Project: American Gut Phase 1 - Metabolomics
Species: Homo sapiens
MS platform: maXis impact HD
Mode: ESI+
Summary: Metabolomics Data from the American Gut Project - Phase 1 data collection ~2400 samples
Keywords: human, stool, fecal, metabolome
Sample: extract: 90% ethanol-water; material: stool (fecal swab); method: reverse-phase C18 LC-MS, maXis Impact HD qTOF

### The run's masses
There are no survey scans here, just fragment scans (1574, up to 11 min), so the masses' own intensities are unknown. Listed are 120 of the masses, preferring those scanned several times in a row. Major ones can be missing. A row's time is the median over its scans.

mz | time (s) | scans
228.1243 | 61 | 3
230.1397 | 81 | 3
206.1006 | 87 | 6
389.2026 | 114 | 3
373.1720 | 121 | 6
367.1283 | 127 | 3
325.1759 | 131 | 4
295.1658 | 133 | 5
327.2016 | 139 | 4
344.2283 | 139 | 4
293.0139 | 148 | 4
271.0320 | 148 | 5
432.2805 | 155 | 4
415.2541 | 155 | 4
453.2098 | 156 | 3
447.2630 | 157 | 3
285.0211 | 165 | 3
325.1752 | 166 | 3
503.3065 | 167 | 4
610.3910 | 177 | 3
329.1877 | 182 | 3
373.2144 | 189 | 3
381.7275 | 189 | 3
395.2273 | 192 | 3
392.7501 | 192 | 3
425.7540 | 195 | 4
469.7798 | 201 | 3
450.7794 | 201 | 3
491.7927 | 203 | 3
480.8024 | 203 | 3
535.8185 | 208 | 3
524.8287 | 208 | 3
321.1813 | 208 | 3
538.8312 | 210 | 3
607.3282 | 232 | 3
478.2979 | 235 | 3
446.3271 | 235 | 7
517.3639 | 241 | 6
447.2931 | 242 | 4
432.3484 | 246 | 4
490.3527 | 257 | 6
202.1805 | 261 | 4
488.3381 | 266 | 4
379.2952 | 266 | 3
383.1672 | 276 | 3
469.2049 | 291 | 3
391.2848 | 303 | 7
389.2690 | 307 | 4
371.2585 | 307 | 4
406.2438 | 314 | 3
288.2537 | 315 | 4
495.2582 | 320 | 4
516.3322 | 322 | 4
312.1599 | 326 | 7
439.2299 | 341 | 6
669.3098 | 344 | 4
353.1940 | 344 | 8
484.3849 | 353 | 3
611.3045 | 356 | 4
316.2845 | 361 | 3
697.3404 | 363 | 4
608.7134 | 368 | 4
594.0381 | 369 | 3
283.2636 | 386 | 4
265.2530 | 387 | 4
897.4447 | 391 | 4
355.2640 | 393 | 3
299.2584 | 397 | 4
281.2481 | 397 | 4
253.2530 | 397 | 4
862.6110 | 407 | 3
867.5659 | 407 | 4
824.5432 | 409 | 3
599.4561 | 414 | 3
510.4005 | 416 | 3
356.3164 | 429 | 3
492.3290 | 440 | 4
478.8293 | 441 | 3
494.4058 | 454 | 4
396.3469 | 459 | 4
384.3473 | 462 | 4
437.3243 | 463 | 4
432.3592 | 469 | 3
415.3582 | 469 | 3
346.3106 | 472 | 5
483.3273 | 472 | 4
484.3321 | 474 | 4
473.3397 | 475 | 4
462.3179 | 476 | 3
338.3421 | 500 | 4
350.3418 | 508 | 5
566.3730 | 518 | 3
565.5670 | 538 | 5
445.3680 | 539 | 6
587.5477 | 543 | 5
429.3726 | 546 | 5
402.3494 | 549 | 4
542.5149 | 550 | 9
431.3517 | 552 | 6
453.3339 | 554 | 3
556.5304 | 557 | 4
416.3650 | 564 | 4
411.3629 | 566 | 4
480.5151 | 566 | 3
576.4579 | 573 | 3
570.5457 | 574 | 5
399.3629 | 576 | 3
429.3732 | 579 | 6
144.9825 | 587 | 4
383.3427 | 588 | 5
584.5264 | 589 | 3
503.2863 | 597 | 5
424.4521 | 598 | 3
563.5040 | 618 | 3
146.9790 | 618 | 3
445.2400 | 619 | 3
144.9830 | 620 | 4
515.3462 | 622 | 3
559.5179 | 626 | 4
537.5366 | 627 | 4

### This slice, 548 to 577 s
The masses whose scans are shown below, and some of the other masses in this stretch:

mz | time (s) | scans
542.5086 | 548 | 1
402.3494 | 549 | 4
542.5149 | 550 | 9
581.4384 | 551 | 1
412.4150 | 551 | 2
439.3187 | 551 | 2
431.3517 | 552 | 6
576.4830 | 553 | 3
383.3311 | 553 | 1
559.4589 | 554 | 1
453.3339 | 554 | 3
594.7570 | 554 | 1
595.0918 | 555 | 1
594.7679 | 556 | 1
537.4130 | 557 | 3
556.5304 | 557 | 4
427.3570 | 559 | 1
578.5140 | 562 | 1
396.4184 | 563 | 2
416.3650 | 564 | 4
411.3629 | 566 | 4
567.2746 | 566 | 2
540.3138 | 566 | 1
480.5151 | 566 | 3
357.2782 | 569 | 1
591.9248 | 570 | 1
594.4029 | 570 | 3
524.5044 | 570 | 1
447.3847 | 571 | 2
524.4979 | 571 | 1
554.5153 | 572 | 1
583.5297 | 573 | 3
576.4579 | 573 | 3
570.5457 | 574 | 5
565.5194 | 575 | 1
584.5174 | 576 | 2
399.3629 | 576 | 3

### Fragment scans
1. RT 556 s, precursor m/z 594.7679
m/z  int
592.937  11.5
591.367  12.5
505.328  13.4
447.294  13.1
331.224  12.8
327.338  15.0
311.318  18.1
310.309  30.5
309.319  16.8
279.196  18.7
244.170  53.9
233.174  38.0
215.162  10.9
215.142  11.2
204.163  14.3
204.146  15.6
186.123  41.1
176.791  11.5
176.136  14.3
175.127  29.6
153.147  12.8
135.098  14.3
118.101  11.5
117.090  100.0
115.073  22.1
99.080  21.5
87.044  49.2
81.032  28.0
Low-mass fragments fit 87.044 C4H7O2+.

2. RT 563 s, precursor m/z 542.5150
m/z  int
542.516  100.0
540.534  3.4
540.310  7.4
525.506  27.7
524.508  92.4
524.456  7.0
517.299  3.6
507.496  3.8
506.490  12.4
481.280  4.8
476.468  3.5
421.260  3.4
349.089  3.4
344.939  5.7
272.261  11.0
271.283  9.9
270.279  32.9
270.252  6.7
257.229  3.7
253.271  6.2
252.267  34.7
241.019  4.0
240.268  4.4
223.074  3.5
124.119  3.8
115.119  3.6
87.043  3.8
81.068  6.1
Composition C33H68NO4+; not identified further. This scan alone may not settle the call.

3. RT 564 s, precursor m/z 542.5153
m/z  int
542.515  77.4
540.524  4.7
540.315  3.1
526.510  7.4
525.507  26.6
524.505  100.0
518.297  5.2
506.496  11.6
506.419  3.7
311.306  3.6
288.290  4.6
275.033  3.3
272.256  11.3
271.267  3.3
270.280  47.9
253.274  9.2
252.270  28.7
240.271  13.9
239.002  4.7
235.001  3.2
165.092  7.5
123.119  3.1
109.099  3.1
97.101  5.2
Precursor loses H2O to 524.505, 2 H2O to 506.496. Likely formula C33H67NO4 ([M+H]+, ion C33H68NO4+). This scan alone may not settle the call.

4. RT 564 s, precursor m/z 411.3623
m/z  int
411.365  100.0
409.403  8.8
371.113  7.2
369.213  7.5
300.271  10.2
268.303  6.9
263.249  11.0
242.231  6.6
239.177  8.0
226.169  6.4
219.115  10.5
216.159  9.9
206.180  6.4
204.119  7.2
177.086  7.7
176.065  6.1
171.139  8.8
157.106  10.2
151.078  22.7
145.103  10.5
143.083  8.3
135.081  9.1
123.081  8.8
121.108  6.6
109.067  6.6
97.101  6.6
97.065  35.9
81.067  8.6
Tentative composition C29H47O+.

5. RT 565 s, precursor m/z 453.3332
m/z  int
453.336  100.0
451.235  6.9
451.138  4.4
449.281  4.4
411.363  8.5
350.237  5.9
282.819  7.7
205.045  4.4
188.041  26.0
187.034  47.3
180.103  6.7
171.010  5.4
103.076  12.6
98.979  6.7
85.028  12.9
Tentative composition C30H45O3+. This scan alone may not settle the call.

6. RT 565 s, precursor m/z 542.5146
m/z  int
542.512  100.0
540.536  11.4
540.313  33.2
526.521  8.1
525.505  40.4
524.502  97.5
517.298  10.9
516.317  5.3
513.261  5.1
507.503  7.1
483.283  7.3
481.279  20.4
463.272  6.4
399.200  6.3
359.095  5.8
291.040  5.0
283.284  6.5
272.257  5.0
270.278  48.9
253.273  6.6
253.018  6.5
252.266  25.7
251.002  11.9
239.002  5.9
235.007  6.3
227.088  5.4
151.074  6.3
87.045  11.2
Precursor loses H2O to 524.502. Likely the lipid Cer 33:0;O3 (C33H67NO4, [M+H]+).

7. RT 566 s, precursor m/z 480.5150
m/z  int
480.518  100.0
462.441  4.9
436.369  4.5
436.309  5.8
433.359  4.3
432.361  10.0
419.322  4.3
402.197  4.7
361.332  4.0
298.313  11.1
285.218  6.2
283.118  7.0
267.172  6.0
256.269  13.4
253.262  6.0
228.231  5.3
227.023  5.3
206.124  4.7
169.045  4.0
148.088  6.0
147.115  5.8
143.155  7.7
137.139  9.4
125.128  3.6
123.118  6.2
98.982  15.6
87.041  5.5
Low-mass fragments fit 143.155 C8H19N2+, 123.118 C9H15+.

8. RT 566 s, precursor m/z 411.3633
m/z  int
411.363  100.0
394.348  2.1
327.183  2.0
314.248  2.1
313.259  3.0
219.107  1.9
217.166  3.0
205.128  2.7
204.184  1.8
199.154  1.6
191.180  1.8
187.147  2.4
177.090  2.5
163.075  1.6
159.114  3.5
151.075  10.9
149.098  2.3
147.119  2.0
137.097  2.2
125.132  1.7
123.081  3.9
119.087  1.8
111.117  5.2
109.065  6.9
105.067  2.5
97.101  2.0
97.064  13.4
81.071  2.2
Tentative composition C29H47O+. This scan alone may not settle the call.

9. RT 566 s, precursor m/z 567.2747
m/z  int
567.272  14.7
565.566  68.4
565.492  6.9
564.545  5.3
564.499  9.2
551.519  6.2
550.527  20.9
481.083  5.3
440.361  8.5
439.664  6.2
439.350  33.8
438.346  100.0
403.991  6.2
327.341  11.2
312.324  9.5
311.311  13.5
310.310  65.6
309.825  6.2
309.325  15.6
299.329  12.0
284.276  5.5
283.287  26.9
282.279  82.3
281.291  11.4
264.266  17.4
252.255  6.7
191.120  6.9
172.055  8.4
Tentative composition C23H40N6NaO9+. This spectrum alone may not be enough to confirm it. Some main peaks are unassigned, so the spectrum may be mixed.

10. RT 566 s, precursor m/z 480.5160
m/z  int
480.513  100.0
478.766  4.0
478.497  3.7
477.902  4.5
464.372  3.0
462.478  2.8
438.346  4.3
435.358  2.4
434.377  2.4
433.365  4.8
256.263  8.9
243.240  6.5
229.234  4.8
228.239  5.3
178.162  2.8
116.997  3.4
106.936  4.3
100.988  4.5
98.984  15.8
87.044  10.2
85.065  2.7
Tentative composition C32H66NO+. This scan alone may not settle the call.

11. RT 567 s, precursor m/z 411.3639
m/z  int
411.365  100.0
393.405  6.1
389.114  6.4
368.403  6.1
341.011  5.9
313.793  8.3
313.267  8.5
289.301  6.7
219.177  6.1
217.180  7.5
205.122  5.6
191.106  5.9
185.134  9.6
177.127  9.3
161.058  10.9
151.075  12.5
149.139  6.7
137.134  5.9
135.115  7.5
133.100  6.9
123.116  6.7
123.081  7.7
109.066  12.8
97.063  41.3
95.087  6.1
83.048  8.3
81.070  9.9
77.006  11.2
Low-mass fragments fit 123.116 C9H15+, 123.081 C8H11O+, 81.070 C6H9+.

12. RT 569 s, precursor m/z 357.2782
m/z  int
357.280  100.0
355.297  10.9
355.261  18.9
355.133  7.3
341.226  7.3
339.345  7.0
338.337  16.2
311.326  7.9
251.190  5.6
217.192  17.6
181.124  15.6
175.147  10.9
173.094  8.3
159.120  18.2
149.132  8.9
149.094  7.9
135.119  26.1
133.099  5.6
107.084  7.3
Tentative composition C24H37O2+. This scan alone may not settle the call.

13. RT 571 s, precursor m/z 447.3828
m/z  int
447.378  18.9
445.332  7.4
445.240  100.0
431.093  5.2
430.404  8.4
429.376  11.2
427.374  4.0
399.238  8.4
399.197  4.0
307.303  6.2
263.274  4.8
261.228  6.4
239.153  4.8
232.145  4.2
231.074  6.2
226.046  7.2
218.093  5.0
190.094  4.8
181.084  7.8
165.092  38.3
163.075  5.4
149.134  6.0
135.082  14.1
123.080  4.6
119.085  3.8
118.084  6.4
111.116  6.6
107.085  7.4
Likely formula C29H50O3 ([M+H]+, ion C29H51O3+).

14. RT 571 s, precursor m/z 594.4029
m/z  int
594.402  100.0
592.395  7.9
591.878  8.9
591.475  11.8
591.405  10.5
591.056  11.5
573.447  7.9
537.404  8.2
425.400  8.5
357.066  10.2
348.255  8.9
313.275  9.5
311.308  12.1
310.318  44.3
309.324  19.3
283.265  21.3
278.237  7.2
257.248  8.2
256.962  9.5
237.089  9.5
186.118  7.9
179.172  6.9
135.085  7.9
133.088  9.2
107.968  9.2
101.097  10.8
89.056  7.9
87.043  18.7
Low-mass fragments fit 101.097 C6H13O+, 87.043 C4H7O2+.

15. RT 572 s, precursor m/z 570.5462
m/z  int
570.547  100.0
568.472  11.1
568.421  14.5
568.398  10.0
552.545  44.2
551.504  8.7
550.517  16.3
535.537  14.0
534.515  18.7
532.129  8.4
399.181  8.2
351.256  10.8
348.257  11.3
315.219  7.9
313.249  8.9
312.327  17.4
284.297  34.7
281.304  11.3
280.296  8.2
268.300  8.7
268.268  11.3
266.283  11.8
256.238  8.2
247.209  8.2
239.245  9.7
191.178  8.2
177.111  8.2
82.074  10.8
Assigned product ions: 312.327 C20H42NO+, 268.300 C18H38N+, 266.283 C18H36N+. Tentative composition C35H72NO4+.

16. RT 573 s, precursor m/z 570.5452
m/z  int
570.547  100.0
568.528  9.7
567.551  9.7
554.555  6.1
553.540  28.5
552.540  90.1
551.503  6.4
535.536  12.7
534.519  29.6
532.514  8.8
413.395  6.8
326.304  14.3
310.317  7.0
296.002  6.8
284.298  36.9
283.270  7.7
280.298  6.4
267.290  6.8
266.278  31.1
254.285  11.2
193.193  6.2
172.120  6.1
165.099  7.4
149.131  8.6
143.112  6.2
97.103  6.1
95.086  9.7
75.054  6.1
Peaks explained: 326.304 C20H40NO2+, 254.285 C17H36N+. Composition C35H72NO4+; not identified further.

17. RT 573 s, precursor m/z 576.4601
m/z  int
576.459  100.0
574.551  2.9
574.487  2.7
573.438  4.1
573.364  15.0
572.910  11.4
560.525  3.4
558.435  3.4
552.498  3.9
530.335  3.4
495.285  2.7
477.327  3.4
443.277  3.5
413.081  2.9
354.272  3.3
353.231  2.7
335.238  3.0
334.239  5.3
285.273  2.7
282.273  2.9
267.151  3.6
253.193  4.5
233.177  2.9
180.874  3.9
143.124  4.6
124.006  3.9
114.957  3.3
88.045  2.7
Tentative composition C33H63NNaO5+. This ion alone may not settle the call.

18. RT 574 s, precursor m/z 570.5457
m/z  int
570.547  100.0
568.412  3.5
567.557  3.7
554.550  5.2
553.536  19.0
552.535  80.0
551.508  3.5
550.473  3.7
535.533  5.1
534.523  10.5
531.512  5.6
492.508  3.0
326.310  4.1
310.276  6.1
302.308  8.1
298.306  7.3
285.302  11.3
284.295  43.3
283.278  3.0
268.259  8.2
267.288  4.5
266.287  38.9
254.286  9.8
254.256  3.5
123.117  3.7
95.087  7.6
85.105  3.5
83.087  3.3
Precursor loses H2O to 552.535, 2 H2O to 534.523. Peaks explained: 552.535 C35H70NO3+, 534.523 C35H68NO2+, 284.295 C18H38NO+, 254.286 C17H36N+, 123.117 C9H15+, 95.087 C7H11+. A weak lead: Cer 35:0;O3, C35H71NO4, [M+H]+.

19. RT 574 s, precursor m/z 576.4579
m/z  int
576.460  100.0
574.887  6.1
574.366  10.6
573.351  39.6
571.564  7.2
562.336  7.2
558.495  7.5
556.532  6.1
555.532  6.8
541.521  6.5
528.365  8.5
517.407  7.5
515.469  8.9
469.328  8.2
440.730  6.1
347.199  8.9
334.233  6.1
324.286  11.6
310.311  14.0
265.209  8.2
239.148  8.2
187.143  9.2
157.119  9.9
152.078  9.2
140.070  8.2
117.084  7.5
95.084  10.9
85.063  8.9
Tentative composition C33H63NNaO5+. This ion alone may not settle the call.

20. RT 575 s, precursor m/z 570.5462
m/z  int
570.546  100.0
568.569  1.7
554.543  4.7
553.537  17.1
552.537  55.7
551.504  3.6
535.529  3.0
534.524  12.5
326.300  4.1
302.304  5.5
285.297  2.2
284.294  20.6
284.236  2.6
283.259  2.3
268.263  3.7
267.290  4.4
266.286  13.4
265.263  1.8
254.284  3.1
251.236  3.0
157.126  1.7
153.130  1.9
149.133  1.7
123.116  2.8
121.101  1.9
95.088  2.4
Precursor loses H2O to 552.537, 2 H2O to 534.524. Assigned ions: 552.537 C35H70NO3+, 534.524 C35H68NO2+, 302.304 C18H40NO2+, 284.294 C18H38NO+, 268.263 C17H34NO+, 266.286 C18H36N+. A weak lead: Cer 35:0;O3, C35H71NO4, [M+H]+.

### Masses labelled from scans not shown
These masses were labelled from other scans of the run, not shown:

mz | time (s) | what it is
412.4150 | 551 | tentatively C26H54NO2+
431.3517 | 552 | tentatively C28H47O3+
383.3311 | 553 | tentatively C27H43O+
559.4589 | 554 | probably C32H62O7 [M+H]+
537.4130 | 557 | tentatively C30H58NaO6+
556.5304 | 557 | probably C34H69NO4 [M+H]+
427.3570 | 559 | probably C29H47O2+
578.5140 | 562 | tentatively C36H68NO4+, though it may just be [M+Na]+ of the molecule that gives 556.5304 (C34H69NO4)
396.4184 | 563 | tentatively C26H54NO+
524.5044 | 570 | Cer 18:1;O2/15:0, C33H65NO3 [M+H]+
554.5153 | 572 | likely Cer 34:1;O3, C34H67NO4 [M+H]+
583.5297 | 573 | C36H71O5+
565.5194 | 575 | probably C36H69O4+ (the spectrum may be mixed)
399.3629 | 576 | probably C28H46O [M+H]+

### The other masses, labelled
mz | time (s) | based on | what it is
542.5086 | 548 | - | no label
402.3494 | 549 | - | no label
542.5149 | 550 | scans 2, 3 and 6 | likely Cer 33:0;O3, C33H67NO4 [M+H]+
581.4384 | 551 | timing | probably [M+Na]+ of the molecule that gives 559.4589 (C32H62O7)
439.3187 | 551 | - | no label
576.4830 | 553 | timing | probably [M+NH4]+ of the molecule that gives 559.4589 (C32H62O7)
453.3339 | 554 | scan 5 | tentatively C30H45O3+
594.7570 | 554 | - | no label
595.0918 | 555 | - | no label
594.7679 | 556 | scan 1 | no label
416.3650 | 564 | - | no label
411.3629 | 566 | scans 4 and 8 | tentatively C29H47O+
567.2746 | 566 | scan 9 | tentatively C23H40N6NaO9+ (the spectrum may be mixed)
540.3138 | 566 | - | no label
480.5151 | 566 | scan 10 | tentatively C32H66NO+
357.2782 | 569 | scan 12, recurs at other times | tentatively C24H37O2+ (perhaps background, or a peak's tail)
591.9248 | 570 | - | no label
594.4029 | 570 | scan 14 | no label
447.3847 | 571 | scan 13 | probably C29H50O3 [M+H]+
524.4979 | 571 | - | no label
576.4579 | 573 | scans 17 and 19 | tentatively C33H63NNaO5+
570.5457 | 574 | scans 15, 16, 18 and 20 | tentatively Cer 35:0;O3, C35H71NO4 [M+H]+
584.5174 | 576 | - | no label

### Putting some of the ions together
- At 554 s, 3 masses probably come from one molecule, C32H62O7: 559.4589 [M+H]+, 581.4384 [M+Na]+ and 576.4830 [M+NH4]+.